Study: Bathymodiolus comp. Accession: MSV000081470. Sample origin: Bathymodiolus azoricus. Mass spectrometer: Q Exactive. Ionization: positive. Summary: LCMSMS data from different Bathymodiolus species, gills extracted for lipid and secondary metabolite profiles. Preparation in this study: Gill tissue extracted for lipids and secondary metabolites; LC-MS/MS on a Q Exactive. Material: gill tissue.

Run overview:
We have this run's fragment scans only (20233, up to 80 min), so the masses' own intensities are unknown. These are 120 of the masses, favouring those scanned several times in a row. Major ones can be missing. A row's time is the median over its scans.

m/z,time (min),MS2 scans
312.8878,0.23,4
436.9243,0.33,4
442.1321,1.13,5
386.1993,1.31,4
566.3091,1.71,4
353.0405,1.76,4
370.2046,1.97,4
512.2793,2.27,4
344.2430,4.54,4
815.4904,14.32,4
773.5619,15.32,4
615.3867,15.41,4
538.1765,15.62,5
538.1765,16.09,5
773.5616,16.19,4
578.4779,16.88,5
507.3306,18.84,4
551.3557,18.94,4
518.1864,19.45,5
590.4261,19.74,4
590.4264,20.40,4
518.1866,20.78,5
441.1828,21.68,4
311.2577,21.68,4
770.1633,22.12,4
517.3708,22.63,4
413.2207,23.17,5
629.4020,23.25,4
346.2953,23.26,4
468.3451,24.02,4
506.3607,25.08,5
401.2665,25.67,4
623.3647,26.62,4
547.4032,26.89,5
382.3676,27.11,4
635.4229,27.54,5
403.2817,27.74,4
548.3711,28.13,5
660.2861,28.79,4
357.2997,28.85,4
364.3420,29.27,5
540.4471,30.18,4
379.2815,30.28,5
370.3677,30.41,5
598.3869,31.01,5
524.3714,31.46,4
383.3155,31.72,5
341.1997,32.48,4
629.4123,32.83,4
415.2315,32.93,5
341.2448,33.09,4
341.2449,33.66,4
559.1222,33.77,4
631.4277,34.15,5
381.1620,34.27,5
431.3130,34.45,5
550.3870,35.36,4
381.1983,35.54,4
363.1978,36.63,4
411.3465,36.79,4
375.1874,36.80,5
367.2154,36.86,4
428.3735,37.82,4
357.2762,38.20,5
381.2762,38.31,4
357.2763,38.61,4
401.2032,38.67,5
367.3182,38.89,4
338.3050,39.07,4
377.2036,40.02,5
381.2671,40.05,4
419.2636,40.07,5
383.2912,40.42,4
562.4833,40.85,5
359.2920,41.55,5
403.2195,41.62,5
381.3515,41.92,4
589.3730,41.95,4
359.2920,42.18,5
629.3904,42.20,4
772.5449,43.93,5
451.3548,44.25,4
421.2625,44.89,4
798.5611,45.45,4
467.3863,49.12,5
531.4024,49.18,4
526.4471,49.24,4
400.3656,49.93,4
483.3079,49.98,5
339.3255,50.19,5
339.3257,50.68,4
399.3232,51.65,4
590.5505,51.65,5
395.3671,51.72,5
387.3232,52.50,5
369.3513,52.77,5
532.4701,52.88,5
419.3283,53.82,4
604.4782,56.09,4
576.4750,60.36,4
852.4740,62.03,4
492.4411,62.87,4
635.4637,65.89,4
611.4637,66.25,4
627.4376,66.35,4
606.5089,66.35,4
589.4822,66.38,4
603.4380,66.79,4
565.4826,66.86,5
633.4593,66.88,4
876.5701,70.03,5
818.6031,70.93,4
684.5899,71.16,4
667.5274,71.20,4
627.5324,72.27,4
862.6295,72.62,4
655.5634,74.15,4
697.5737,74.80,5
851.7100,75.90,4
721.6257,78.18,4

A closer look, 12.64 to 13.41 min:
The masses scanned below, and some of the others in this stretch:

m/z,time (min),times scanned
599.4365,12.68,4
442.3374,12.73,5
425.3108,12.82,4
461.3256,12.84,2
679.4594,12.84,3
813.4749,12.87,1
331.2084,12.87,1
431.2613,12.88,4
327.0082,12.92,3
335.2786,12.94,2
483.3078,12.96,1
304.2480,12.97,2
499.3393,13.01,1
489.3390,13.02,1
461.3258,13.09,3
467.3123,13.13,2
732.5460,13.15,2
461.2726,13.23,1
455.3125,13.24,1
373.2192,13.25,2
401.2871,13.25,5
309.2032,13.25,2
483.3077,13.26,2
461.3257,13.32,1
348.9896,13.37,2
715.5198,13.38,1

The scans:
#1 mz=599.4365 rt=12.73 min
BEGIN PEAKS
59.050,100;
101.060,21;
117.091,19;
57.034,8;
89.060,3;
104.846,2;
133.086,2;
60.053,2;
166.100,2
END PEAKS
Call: [M+H]+ of C30H62O11; a weak lead is CC(O)COC(C)COC(C)COC(C)COC(C)COCC(C)OCC(C)OCC(C)OCC(C)OCC(C)O or something close to it. Confidence 0.52. Class: Organooxygen compounds.
Annotated peaks: m/z 117.091 C6H13O2+; m/z 101.060 C5H9O2+; m/z 59.050 C3H7O+; m/z 57.034 C3H5O+

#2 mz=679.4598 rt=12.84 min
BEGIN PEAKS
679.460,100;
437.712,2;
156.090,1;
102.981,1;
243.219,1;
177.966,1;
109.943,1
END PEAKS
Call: Ion formula C33H68NaO12+; adduct and structure open. Another ion of the same compound would help confirm this.

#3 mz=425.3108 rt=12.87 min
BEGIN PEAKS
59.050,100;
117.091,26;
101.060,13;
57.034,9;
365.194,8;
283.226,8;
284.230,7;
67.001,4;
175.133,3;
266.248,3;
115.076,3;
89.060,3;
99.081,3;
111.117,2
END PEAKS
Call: [M+H]+ of C21H44O8, probably PPG (7), CC(O)COC(C)COC(C)COC(C)COC(C)COC(C)COC(C)CO. Confidence 0.71. Class: Organooxygen compounds.
Candidates for C21H44O8 [M+H]+, with the chance of each: PPG (7), CC(O)COC(C)COC(C)COC(C)COC(C)COC(C)COC(C)CO (71%); something else (29%)
Annotated peaks: m/z 117.091 C6H13O2+; m/z 101.060 C5H9O2+; m/z 59.050 C3H7O+; m/z 57.034 C3H5O+

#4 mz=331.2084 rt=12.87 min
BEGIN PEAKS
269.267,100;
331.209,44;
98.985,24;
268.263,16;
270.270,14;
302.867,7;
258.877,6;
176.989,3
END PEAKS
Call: Ion formula C15H32NaO6+; adduct and structure open. Another ion of the same compound would help confirm this. Much of the strong signal is not assigned to this ion.

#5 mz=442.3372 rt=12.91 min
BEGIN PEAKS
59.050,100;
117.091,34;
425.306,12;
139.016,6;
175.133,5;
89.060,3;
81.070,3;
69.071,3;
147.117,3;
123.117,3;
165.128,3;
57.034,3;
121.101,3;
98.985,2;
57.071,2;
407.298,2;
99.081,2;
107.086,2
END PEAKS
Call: [M+NH4]+ of C21H44O8, probably PPG (7), CC(O)COC(C)COC(C)COC(C)COC(C)COC(C)COC(C)CO. Confidence 0.82. Class: Organooxygen compounds.
Candidates for C21H44O8 [M+NH4]+, with the chance of each: PPG (7), CC(O)COC(C)COC(C)COC(C)COC(C)COC(C)COC(C)CO (82%); CC(O)COCC(C)OCC(C)OCC(C)OCC(C)OCC(C)OCC(C)O (3%); something else (15%)
Annotated peaks: m/z 175.133 C9H19O3+; m/z 117.091 C6H13O2+; m/z 59.050 C3H7O+

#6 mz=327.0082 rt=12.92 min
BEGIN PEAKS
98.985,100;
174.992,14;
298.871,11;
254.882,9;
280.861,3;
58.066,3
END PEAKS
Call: Tentative composition C9H19Cl3O4P+. Confidence 0.66. Class: Organic phosphoric acids and derivatives.
Candidates for C9H18Cl3O4P [M+H]+, with the chance of each: Tris(1-chloro-2-propyl)phosphate, CC(CCl)OP(=O)(OC(C)CCl)OC(C)CCl (22%); something else (78%)

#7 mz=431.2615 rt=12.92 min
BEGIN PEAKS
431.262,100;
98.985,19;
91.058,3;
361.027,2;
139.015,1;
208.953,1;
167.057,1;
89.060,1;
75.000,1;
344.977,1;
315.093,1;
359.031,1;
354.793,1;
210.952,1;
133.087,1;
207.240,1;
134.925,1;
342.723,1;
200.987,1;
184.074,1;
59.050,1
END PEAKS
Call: Tentative composition C20H40NaO8+. Another ion of the same compound would help confirm this. Confidence 0.87.
Annotated peaks: m/z 431.262 C20H40NaO8+ precursor; m/z 89.060 C4H9O2+

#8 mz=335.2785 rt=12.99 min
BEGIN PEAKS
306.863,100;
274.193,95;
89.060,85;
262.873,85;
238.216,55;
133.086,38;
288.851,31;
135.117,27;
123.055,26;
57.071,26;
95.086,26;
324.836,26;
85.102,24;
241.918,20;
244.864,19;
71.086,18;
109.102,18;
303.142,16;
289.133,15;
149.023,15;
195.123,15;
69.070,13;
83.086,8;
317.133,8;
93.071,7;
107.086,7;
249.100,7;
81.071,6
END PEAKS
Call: Tentative composition C18H39O5+.

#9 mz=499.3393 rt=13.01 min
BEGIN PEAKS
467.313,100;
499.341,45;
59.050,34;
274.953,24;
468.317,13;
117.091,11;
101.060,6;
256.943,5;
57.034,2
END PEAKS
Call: C29H48NaO5+; most likely C29H48O5 as [M+Na]+. No structure assigned.

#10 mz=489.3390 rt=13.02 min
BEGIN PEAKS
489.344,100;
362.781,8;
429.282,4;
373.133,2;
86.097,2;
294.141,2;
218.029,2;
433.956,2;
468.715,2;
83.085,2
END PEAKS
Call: By mass alone: 86.097 C5H12N+, 83.085 C6H11+. Formula: undetermined. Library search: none.

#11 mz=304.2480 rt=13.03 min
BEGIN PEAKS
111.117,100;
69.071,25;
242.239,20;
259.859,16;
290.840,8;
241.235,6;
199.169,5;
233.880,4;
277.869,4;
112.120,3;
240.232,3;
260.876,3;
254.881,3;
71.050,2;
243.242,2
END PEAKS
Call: [M+NH4]+ of C16H30O4; best candidate, uncertain: 2,2,4-Trimethyl-1,3-pentadienol diisobutyrate, CC(C)C(=O)OCC(C)(C)C(OC(=O)C(C)C)C(C)C. Confidence 0.69.
Candidates for C16H30O4 [M+NH4]+, with the chance of each: 2,2,4-Trimethyl-1,3-pentadienol diisobutyrate, CC(C)C(=O)OCC(C)(C)C(OC(=O)C(C)C)C(C)C (69%); (3-butanoyloxy-2,2,4-trimethylpentyl) butanoate, CCCC(=O)OCC(C)(C)C(OC(=O)CCC)C(C)C (5%); something else (26%)
Annotated peaks: m/z 199.169 C12H23O2+; m/z 111.117 C8H15+; m/z 69.071 C5H9+

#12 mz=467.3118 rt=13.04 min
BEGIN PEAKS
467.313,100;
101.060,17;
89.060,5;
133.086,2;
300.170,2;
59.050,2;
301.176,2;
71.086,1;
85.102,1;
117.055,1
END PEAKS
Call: Ranked ion formulas (unconfirmed): C25H43N2O6+, score 0.81; C23H48O7P+, score 0.15. If right, neutral C25H42N2O6, [M+H]+. Under C25H43N2O6+: assigned ions: 301.176 C14H25N2O5+, 101.060 C5H9O2+, 85.102 C6H13+, 71.086 C5H11+, 59.050 C3H7O+. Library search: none.

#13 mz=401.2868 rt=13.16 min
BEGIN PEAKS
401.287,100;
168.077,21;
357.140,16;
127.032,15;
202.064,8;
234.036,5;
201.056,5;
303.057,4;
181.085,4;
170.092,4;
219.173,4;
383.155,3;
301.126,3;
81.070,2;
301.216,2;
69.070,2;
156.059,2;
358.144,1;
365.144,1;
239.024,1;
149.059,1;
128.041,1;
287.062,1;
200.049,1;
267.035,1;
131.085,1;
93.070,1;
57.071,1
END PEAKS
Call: By mass alone: 81.070 C6H9+, 69.070 C5H9+. Formula: undetermined. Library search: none.

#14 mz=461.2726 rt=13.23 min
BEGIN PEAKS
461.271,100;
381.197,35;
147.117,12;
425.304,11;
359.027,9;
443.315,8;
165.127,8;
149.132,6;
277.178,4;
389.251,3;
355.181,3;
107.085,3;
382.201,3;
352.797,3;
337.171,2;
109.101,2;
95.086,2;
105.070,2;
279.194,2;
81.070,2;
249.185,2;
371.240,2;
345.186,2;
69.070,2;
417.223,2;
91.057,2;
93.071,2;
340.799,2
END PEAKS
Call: Tentative composition C21H42NaO9+. The call may need more than this one scan.

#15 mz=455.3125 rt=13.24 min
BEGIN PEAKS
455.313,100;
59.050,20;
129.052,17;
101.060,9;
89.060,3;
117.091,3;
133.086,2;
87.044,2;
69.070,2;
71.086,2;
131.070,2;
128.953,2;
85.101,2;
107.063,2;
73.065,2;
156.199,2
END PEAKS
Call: By mass alone: 133.086 C6H13O3+, 117.091 C6H13O2+, 101.060 C5H9O2+, 89.060 C4H9O2+, 87.044 C4H7O2+, 85.101 C6H13+, 73.065 C4H9O+, 71.086 C5H11+, 69.070 C5H9+, 59.050 C3H7O+. Ranked ion formulas (unconfirmed): C27H44NaO4+, score 0.14. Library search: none.

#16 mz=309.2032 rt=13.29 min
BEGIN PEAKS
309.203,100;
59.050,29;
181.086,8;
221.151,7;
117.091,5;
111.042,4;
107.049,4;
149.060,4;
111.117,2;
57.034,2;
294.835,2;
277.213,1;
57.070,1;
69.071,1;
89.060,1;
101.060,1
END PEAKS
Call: [M+Na]+ of C16H30O4; best candidate, uncertain: 2,2,4-Trimethyl-1,3-pentadienol diisobutyrate, CC(C)C(=O)OCC(C)(C)C(OC(=O)C(C)C)C(C)C. Confidence 0.52.
Candidates for C16H30O4 [M+Na]+, with the chance of each: 2,2,4-Trimethyl-1,3-pentadienol diisobutyrate, CC(C)C(=O)OCC(C)(C)C(OC(=O)C(C)C)C(C)C (52%); something else (48%)
Annotated peaks: m/z 309.203 C16H30NaO4+ precursor; m/z 117.091 C6H13O2+; m/z 111.117 C8H15+; m/z 111.042 C4H8NaO2+; m/z 107.049 C7H7O+; m/z 59.050 C3H7O+; m/z 57.034 C3H5O+

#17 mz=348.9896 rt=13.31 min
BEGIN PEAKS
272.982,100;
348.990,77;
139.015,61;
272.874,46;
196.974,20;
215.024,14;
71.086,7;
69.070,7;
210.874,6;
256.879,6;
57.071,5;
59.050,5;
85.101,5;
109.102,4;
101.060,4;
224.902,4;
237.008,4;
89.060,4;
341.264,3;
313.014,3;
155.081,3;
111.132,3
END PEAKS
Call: Ion formula C9H18Cl3NaO4P+; adduct and structure open.

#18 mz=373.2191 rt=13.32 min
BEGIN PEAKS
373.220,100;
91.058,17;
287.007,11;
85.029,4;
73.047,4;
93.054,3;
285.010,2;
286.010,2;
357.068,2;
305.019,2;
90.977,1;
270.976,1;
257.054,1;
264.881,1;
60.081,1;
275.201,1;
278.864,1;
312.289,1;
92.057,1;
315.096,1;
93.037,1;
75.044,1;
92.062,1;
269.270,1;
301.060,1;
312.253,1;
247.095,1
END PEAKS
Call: By mass alone: 93.054 C3H9O3+, 85.029 C4H5O2+. Formula: undetermined. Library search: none.

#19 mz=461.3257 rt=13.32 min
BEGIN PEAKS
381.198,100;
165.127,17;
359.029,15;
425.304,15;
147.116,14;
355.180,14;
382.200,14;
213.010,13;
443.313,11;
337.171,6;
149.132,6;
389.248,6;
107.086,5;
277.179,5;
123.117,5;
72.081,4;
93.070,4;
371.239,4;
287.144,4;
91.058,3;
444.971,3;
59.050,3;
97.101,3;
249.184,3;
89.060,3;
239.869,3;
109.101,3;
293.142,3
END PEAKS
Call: Tentative composition C28H45O5+.

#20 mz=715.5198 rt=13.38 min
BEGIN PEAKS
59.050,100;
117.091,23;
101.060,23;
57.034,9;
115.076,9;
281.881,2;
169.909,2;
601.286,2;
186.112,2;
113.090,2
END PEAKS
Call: [M+H]+ of C36H74O13, probably PPG (12), CC(O)COC(C)COC(C)COC(C)COC(C)COC(C)COC(C)COC(C)COC(C)COC(C)COC(C)COC(C)CO. Confidence 0.90. Class: Organooxygen compounds.
Candidates for C36H74O13 [M+H]+, with the chance of each: PPG (12), CC(O)COC(C)COC(C)COC(C)COC(C)COC(C)COC(C)COC(C)COC(C)COC(C)COC(C)COC(C)CO (90%); something else (10%)
Annotated peaks: m/z 117.091 C6H13O2+; m/z 115.076 C6H11O2+; m/z 101.060 C5H9O2+; m/z 59.050 C3H7O+; m/z 57.034 C3H5O+

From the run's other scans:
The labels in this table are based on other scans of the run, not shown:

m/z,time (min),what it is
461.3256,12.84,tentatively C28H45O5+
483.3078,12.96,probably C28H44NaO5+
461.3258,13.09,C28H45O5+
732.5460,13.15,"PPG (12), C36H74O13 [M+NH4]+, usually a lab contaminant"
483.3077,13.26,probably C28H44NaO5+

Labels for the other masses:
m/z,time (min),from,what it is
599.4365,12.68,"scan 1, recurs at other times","tentatively CC(O)COC(C)COC(C)COC(C)COC(C)COCC(C)OCC(C)OCC(C)OCC(C)OCC(C)O or an isomer, C30H62O11 [M+H]+, usually a lab contaminant (perhaps background, or a peak's tail)"
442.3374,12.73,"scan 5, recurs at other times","likely PPG (7), C21H44O8 [M+NH4]+, usually a lab contaminant (perhaps background, or a peak's tail)"
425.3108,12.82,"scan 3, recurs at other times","likely PPG (7), C21H44O8 [M+H]+, usually a lab contaminant (perhaps background, or a peak's tail)"
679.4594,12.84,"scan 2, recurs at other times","probably C33H68NaO12+ (perhaps background, or a peak's tail)"
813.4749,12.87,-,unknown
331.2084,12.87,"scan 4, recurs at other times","probably C15H32NaO6+ (the spectrum may be mixed) (perhaps background, or a peak's tail)"
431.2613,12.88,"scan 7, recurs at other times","tentatively C20H40NaO8+ (perhaps background, or a peak's tail)"
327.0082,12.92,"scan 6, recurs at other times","tentatively C9H19Cl3O4P+ (perhaps background, or a peak's tail)"
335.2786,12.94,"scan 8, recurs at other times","tentatively C18H39O5+ (perhaps background, or a peak's tail)"
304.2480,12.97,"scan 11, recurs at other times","tentatively 2,2,4-Trimethyl-1,3-pentadienol diisobutyrate, C16H30O4 [M+NH4]+, usually a lab contaminant (perhaps background, or a peak's tail)"
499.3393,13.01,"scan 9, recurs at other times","probably C29H48O5 [M+Na]+ (perhaps background, or a peak's tail)"
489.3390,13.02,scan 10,unknown
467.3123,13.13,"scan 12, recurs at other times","unknown (perhaps background, or a peak's tail)"
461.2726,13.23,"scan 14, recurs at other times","tentatively C21H42NaO9+ (perhaps background, or a peak's tail)"
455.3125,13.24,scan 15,unknown
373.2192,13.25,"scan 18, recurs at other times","unknown (perhaps background, or a peak's tail)"
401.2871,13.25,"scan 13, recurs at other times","unknown (perhaps background, or a peak's tail)"
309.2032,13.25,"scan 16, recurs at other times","tentatively 2,2,4-Trimethyl-1,3-pentadienol diisobutyrate, C16H30O4 [M+Na]+, usually a lab contaminant (perhaps background, or a peak's tail)"
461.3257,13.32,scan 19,tentatively C28H45O5+
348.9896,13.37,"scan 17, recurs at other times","probably C9H18Cl3NaO4P+ (perhaps background, or a peak's tail)"
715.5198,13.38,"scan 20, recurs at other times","likely PPG (12), C36H74O13 [M+H]+, usually a lab contaminant (perhaps background, or a peak's tail)"